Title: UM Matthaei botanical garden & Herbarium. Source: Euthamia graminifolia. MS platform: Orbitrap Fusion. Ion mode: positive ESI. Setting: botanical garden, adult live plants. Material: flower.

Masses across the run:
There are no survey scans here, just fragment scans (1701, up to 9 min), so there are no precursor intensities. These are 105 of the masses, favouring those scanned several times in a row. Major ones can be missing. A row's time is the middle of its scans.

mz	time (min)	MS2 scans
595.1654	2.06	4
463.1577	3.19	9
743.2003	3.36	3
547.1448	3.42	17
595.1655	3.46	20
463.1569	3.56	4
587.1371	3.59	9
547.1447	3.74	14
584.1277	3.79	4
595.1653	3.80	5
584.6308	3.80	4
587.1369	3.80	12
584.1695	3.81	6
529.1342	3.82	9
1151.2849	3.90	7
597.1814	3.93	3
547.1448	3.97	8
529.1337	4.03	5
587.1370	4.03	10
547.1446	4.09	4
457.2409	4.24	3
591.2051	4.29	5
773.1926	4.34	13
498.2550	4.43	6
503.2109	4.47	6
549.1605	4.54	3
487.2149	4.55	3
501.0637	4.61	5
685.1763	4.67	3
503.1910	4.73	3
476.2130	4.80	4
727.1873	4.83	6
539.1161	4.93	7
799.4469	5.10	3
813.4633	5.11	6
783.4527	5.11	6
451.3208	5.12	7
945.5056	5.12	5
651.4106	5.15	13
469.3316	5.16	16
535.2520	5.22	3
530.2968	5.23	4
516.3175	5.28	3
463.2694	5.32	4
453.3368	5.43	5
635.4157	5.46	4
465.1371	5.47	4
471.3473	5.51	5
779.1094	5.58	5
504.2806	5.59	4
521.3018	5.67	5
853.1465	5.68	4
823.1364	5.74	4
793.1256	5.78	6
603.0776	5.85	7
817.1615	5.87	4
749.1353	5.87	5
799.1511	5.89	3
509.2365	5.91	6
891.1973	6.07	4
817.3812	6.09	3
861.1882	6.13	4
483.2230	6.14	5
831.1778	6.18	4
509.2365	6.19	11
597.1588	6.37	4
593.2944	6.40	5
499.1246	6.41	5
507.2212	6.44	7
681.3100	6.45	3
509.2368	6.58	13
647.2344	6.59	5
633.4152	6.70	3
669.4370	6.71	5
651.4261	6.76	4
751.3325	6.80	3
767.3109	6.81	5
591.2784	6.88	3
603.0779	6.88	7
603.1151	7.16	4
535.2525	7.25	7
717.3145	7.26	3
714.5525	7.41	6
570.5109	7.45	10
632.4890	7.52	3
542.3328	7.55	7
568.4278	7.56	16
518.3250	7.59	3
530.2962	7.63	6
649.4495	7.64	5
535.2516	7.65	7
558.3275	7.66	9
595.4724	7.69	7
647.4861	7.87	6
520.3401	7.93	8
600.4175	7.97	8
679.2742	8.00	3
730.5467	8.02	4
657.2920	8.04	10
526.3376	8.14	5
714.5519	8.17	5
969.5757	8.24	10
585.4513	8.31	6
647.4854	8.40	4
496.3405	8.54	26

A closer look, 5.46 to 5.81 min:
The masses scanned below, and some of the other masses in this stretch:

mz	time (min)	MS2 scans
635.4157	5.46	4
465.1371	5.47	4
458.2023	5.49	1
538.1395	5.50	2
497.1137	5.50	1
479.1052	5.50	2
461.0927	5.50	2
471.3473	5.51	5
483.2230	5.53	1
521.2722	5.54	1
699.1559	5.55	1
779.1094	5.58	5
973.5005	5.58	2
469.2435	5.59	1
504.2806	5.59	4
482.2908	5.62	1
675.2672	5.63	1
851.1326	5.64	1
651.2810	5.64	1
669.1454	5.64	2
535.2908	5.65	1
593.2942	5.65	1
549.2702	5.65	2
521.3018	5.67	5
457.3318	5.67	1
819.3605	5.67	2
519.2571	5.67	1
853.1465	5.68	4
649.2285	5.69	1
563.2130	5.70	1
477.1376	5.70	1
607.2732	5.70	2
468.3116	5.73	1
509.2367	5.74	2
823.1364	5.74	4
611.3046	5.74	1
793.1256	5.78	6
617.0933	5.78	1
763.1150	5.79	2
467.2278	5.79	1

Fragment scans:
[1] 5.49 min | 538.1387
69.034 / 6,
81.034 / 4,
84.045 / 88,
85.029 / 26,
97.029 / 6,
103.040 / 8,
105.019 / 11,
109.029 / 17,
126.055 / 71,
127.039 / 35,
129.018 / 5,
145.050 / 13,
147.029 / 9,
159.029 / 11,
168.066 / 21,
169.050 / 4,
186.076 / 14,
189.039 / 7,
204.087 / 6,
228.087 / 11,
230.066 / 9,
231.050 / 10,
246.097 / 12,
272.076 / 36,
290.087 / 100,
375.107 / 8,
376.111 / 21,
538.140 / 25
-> Best ion formula, uncertain: C20H28NO16+.
Peak formulas, by exact mass:
69.034: C4H5O+
81.034: C5H5O+
84.045: C4H6NO+
85.029: C4H5O2+
97.029: C5H5O2+
103.040: C4H7O3+
105.019: C3H5O4+
109.029: C6H5O2+
126.055: C6H8NO2+
127.039: C6H7O3+
129.018: C5H5O4+
145.050: C6H9O4+
147.029: C5H7O5+
159.029: C6H7O5+
168.066: C8H10NO3+
169.050: C8H9O4+
186.076: C8H12NO4+
189.039: C7H9O6+
204.087: C8H14NO5+
228.087: C10H14NO5+
230.066: C9H12NO6+
231.050: C9H11O7+
246.097: C10H16NO6+
272.076: C11H14NO7+
290.087: C11H16NO8+
375.107: C19H19O8+
538.140: precursor

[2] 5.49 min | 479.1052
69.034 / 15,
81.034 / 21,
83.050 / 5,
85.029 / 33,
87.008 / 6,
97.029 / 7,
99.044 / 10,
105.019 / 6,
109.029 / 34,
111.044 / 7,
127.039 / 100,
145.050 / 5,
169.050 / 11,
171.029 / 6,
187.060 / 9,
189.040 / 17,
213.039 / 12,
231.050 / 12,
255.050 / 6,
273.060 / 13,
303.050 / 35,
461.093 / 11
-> Likely formula C18H22O15 ([M+H]+, ion C18H23O15+).
Peak formulas, by exact mass:
69.034: C4H5O+
81.034: C5H5O+
83.050: C5H7O+
85.029: C4H5O2+
87.008: C3H3O3+
97.029: C5H5O2+
99.044: C5H7O2+
105.019: C3H5O4+
109.029: C6H5O2+
111.044: C6H7O2+
127.039: C6H7O3+
145.050: C6H9O4+
169.050: C8H9O4+
171.029: C7H7O5+
187.060: C8H11O5+
189.040: C7H9O6+
213.039: C9H9O6+
231.050: C9H11O7+
255.050: C11H11O7+
273.060: C11H13O8+
303.050: C15H11O7+
461.093: C18H21O14+

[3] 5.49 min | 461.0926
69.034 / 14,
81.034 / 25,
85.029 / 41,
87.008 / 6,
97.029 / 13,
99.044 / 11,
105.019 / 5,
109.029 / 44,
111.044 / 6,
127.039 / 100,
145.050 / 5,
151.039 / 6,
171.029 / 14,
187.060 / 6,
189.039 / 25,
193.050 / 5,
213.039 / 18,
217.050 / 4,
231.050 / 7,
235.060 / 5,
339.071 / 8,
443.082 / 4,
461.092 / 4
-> Best ion formula, uncertain: C18H21O14+.
Peak formulas, by exact mass:
69.034: C4H5O+
81.034: C5H5O+
85.029: C4H5O2+
87.008: C3H3O3+
97.029: C5H5O2+
99.044: C5H7O2+
105.019: C3H5O4+
109.029: C6H5O2+
111.044: C6H7O2+
127.039: C6H7O3+
145.050: C6H9O4+
151.039: C8H7O3+
171.029: C7H7O5+
187.060: C8H11O5+
189.039: C7H9O6+
193.050: C10H9O4+
213.039: C9H9O6+
217.050: C12H9O4+
231.050: C9H11O7+
235.060: C12H11O5+
339.071: C15H15O9+
443.082: C18H19O13+
461.092: precursor

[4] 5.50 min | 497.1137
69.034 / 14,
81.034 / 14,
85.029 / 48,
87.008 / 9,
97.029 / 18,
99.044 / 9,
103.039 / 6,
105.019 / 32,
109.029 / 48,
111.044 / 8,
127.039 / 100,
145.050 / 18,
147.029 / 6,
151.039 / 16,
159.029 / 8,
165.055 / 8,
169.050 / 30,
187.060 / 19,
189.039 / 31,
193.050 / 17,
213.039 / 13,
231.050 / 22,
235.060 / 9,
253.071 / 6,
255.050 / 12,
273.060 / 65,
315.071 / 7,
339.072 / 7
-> Best ion formula, uncertain: C18H25O16+.
Peak formulas, by exact mass:
69.034: C4H5O+
81.034: C5H5O+
85.029: C4H5O2+
87.008: C3H3O3+
97.029: C5H5O2+
99.044: C5H7O2+
103.039: C4H7O3+
105.019: C3H5O4+
109.029: C6H5O2+
111.044: C6H7O2+
127.039: C6H7O3+
145.050: C6H9O4+
147.029: C5H7O5+
151.039: C8H7O3+
159.029: C6H7O5+
165.055: C9H9O3+
169.050: C8H9O4+
187.060: C8H11O5+
189.039: C7H9O6+
193.050: C10H9O4+
213.039: C9H9O6+
231.050: C9H11O7+
235.060: C12H11O5+
253.071: C12H13O6+
255.050: C11H11O7+
273.060: C11H13O8+
315.071: C13H15O9+
339.072: C15H15O9+

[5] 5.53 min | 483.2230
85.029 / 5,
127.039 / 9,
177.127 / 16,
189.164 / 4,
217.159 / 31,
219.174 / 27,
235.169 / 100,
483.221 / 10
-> Composition C24H35O10+; not identified further.
Peak formulas, by exact mass:
85.029: C4H5O2+
127.039: C6H7O3+
177.127: C12H17O+
189.164: C14H21+
217.159: C15H21O+
219.174: C15H23O+
235.169: C15H23O2+
483.221: precursor

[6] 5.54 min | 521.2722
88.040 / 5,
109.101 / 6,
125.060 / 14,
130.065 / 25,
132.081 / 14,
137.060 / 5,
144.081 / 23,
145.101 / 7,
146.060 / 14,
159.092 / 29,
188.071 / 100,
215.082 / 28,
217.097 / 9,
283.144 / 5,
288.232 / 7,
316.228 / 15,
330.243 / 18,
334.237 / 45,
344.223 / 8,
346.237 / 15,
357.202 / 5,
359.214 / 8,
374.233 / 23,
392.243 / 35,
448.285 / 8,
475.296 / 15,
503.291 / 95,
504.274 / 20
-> Best ion formula, uncertain: C26H42NaO9+. A better scan would help confirm this.

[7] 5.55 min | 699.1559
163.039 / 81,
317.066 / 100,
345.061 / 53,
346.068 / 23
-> Formula C33H30O17 ([M+H]+), rings plus double bonds: 19. No structure assigned.
Peak formulas, by exact mass:
163.039: C9H7O3+
317.066: C16H13O7+
345.061: C17H13O8+
346.068: C17H14O8+•

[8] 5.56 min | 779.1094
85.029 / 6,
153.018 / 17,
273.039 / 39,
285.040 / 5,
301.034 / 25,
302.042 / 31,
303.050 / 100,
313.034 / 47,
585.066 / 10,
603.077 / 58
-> Likely formula C36H26O20 ([M+H]+, ion C36H27O20+). Class: Flavonoids.
Peak formulas, by exact mass:
85.029: C4H5O2+
153.018: C7H5O4+
273.039: C14H9O6+
285.040: C15H9O6+
301.034: C15H9O7+
302.042: C15H10O7+•
303.050: C15H11O7+
313.034: C16H9O7+
585.066: C30H17O13+
603.077: C30H19O14+

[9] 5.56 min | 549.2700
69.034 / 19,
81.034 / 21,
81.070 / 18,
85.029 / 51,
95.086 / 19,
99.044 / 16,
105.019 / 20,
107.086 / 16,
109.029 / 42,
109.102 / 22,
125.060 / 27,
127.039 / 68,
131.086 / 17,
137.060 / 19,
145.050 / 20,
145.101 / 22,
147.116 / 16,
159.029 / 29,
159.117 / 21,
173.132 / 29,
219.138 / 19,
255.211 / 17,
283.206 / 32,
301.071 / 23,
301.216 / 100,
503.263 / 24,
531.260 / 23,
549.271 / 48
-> Composition C29H41O10+; not identified further.
Peak formulas, by exact mass:
69.034: C4H5O+
81.034: C5H5O+
81.070: C6H9+
85.029: C4H5O2+
95.086: C7H11+
99.044: C5H7O2+
105.019: C3H5O4+
107.086: C8H11+
109.029: C6H5O2+
109.102: C8H13+
125.060: C7H9O2+
127.039: C6H7O3+
131.086: C10H11+
137.060: C8H9O2+
145.050: C6H9O4+
145.101: C11H13+
147.116: C11H15+
159.029: C6H7O5+
159.117: C12H15+
173.132: C13H17+
219.138: C14H19O2+
255.211: C19H27+
283.206: C20H27O+
301.071: C16H13O6+
301.216: C20H29O2+
503.263: C28H39O8+
531.260: C29H39O9+
549.271: precursor

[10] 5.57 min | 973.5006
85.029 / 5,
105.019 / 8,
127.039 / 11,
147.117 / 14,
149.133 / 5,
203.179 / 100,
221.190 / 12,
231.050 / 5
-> Composition C48H77O20+; not identified further.
Peak formulas, by exact mass:
85.029: C4H5O2+
105.019: C3H5O4+
127.039: C6H7O3+
147.117: C11H15+
149.133: C11H17+
203.179: C15H23+
221.190: C15H25O+
231.050: C9H11O7+

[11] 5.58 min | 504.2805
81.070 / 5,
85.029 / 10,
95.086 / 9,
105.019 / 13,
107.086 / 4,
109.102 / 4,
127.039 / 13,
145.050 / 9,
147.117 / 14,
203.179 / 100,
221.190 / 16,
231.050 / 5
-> Likely formula C24H38O10 ([M+NH4]+, ion C24H42NO10+).
Peak formulas, by exact mass:
81.070: C6H9+
85.029: C4H5O2+
95.086: C7H11+
105.019: C3H5O4+
107.086: C8H11+
109.102: C8H13+
127.039: C6H7O3+
145.050: C6H9O4+
147.117: C11H15+
203.179: C15H23+
221.190: C15H25O+
231.050: C9H11O7+

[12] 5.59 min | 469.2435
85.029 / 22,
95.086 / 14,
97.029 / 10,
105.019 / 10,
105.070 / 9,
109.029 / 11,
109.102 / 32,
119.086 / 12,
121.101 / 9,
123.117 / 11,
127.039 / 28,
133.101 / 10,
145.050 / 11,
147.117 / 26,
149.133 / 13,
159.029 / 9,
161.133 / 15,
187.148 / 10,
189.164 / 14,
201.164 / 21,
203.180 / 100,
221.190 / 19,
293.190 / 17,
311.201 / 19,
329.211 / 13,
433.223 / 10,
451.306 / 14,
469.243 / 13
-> Composition C24H37O9+; not identified further.
Peak formulas, by exact mass:
85.029: C4H5O2+
95.086: C7H11+
97.029: C5H5O2+
105.019: C3H5O4+
105.070: C8H9+
109.029: C6H5O2+
109.102: C8H13+
119.086: C9H11+
121.101: C9H13+
123.117: C9H15+
127.039: C6H7O3+
133.101: C10H13+
145.050: C6H9O4+
147.117: C11H15+
149.133: C11H17+
159.029: C6H7O5+
161.133: C12H17+
187.148: C14H19+
189.164: C14H21+
201.164: C15H21+
203.180: C15H23+
221.190: C15H25O+
293.190: C21H25O+
311.201: C21H27O2+
329.211: C21H29O3+
433.223: C24H33O7+
469.243: precursor

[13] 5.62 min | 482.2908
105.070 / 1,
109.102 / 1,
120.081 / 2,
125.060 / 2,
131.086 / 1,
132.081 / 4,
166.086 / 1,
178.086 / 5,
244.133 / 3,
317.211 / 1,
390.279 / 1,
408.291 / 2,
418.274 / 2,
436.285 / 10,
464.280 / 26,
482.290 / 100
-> Precursor ion composition C29H40NO5+; no structure assigned.
Peak formulas, by exact mass:
105.070: C8H9+
109.102: C8H13+
120.081: C8H10N+
125.060: C7H9O2+
131.086: C10H11+
132.081: C9H10N+
166.086: C9H12NO2+
178.086: C10H12NO2+
244.133: C15H18NO2+
317.211: C20H29O3+
390.279: C27H36NO+
408.291: C27H38NO2+
418.274: C28H36NO2+
436.285: C28H38NO3+
464.280: C29H38NO4+
482.290: precursor

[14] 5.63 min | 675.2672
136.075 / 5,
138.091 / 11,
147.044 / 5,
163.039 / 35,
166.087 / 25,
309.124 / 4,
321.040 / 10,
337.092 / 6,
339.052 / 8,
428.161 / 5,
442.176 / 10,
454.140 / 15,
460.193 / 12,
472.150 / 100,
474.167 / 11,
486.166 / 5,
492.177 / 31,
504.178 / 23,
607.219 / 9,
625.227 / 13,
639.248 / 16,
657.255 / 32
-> Likely formula C35H38N4O10 ([M+H]+, ion C35H39N4O10+).
Peak formulas, by exact mass:
136.075: C8H10NO+
138.091: C8H12NO+
147.044: C9H7O2+
163.039: C9H7O3+
166.087: C9H12NO2+
309.124: C18H17N2O3+
337.092: C16H17O8+
428.161: C25H22N3O4+
442.176: C26H24N3O4+
454.140: C26H20N3O5+
472.150: C26H22N3O6+
474.167: C26H24N3O6+
486.166: C27H24N3O6+
492.177: C26H26N3O7+
504.178: C27H26N3O7+
607.219: C34H31N4O7+
639.248: C35H35N4O8+
657.255: C35H37N4O9+

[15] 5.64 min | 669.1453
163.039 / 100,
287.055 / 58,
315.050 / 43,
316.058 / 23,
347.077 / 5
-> Best ion formula, uncertain: C32H29O16+.
Peak formulas, by exact mass:
163.039: C9H7O3+
287.055: C15H11O6+
315.050: C16H11O7+
316.058: C16H12O7+•
347.077: C17H15O8+

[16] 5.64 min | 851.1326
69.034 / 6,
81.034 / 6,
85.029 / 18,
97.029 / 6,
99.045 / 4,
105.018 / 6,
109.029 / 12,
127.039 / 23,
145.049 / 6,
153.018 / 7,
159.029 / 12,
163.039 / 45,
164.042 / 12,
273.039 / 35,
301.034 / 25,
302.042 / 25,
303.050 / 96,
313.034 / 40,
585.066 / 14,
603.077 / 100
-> Likely formula C39H30O22 ([M+H]+, ion C39H31O22+).
Peak formulas, by exact mass:
69.034: C4H5O+
81.034: C5H5O+
85.029: C4H5O2+
97.029: C5H5O2+
99.045: C5H7O2+
105.018: C3H5O4+
109.029: C6H5O2+
127.039: C6H7O3+
145.049: C6H9O4+
153.018: C7H5O4+
159.029: C6H7O5+
163.039: C9H7O3+
273.039: C14H9O6+
301.034: C15H9O7+
302.042: C15H10O7+•
303.050: C15H11O7+
313.034: C16H9O7+
585.066: C30H17O13+
603.077: C30H19O14+

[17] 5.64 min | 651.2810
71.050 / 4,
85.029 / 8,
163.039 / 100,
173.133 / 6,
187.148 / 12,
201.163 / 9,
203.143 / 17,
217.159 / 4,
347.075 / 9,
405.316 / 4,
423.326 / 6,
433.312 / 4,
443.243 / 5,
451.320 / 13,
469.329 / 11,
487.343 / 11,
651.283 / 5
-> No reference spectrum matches. Formula: undetermined. Fragments with one fitting formula: 173.133 C13H17+, 85.029 C4H5O2+.

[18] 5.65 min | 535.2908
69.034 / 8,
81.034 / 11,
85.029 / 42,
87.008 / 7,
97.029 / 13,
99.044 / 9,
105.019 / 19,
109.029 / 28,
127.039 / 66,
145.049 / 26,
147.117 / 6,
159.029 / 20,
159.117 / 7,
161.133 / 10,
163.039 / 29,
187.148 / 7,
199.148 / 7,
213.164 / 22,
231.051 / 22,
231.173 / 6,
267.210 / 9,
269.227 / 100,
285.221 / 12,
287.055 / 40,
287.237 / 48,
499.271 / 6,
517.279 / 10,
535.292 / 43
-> Composition C29H43O9+; not identified further.
Peak formulas, by exact mass:
69.034: C4H5O+
81.034: C5H5O+
85.029: C4H5O2+
87.008: C3H3O3+
97.029: C5H5O2+
99.044: C5H7O2+
105.019: C3H5O4+
109.029: C6H5O2+
127.039: C6H7O3+
145.049: C6H9O4+
147.117: C11H15+
159.029: C6H7O5+
159.117: C12H15+
161.133: C12H17+
163.039: C9H7O3+
187.148: C14H19+
199.148: C15H19+
213.164: C16H21+
231.051: C9H11O7+
267.210: C20H27+
269.227: C20H29+
285.221: C20H29O+
287.055: C15H11O6+
287.237: C20H31O+
499.271: C29H39O7+
517.279: C29H41O8+
535.292: precursor

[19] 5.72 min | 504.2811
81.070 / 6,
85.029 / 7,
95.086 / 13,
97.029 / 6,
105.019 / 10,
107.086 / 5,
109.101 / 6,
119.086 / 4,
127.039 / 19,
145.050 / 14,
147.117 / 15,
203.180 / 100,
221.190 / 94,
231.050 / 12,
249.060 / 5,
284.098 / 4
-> Likely formula C24H38O10 ([M+NH4]+, ion C24H42NO10+).
Peak formulas, by exact mass:
81.070: C6H9+
85.029: C4H5O2+
95.086: C7H11+
97.029: C5H5O2+
105.019: C3H5O4+
107.086: C8H11+
109.101: C8H13+
119.086: C9H11+
127.039: C6H7O3+
145.050: C6H9O4+
147.117: C11H15+
203.180: C15H23+
221.190: C15H25O+
231.050: C9H11O7+
249.060: C9H13O8+
284.098: C9H18NO9+

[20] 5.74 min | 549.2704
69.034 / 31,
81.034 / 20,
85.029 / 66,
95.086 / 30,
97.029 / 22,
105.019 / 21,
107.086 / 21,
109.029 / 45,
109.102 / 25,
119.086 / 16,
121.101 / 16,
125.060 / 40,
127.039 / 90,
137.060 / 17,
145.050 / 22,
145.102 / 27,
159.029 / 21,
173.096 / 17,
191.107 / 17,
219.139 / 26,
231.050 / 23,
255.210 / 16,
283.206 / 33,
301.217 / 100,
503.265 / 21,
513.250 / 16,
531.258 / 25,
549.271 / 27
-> Composition C29H41O10+; not identified further.
Peak formulas, by exact mass:
69.034: C4H5O+
81.034: C5H5O+
85.029: C4H5O2+
95.086: C7H11+
97.029: C5H5O2+
105.019: C3H5O4+
107.086: C8H11+
109.029: C6H5O2+
109.102: C8H13+
119.086: C9H11+
121.101: C9H13+
125.060: C7H9O2+
127.039: C6H7O3+
137.060: C8H9O2+
145.050: C6H9O4+
145.102: C11H13+
159.029: C6H7O5+
173.096: C12H13O+
191.107: C12H15O2+
219.139: C14H19O2+
231.050: C9H11O7+
255.210: C19H27+
283.206: C20H27O+
301.217: C20H29O2+
503.265: C28H39O8+
513.250: C29H37O8+
531.258: C29H39O9+
549.271: precursor

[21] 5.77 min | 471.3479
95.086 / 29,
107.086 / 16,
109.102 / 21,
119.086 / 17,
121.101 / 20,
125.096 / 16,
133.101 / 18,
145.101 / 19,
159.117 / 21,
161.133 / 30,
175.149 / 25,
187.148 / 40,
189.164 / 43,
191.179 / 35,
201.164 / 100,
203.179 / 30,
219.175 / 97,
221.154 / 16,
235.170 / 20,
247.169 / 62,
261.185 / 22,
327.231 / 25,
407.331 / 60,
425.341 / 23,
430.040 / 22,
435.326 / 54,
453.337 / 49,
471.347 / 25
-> Composition C30H47O4+; not identified further.
Peak formulas, by exact mass:
95.086: C7H11+
107.086: C8H11+
109.102: C8H13+
119.086: C9H11+
121.101: C9H13+
125.096: C8H13O+
133.101: C10H13+
145.101: C11H13+
159.117: C12H15+
161.133: C12H17+
175.149: C13H19+
187.148: C14H19+
189.164: C14H21+
191.179: C14H23+
201.164: C15H21+
203.179: C15H23+
219.175: C15H23O+
221.154: C14H21O2+
235.170: C15H23O2+
247.169: C16H23O2+
261.185: C17H25O2+
327.231: C22H31O2+
407.331: C29H43O+
425.341: C29H45O2+
435.326: C30H43O2+
453.337: C30H45O3+
471.347: precursor

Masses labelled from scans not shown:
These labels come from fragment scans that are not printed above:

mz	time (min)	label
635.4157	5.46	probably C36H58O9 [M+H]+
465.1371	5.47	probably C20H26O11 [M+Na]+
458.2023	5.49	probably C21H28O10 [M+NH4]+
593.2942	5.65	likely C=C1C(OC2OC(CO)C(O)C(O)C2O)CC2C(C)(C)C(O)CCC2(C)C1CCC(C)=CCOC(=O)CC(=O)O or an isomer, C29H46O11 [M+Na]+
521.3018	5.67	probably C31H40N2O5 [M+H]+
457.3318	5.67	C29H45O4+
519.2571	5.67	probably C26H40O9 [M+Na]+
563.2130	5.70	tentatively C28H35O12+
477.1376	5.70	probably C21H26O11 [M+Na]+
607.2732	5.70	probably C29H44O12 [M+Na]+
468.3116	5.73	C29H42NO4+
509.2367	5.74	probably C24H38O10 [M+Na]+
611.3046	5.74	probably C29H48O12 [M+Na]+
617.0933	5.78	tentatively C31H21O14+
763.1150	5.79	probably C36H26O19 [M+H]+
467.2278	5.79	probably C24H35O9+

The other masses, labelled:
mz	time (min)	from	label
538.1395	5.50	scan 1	tentatively C20H28NO16+
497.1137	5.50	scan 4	tentatively C18H25O16+
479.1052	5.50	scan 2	probably C18H22O15 [M+H]+
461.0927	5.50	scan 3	tentatively C18H21O14+
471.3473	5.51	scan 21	C30H47O4+
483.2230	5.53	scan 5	C24H35O10+
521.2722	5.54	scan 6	tentatively C26H42NaO9+
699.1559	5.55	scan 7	probably C33H30O17 [M+H]+
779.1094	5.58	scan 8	probably C36H26O20 [M+H]+
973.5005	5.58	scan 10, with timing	probably [2M+H]+ of the molecule that gives 504.2806 (C24H38O10)
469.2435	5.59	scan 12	C24H37O9+
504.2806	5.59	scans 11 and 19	probably C24H38O10 [M+NH4]+
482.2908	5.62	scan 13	C29H40NO5+
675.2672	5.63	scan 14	probably C35H38N4O10 [M+H]+
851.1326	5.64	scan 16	probably C39H30O22 [M+H]+
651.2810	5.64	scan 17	unknown
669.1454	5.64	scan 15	tentatively C32H29O16+
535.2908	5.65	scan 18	C29H43O9+
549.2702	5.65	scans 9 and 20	C29H41O10+
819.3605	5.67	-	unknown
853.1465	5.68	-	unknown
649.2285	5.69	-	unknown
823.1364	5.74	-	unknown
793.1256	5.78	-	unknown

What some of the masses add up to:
- At 5.59 min, 2 masses probably come from one molecule, C24H38O10: 504.2806 [M+NH4]+ and 973.5005 [2M+H]+.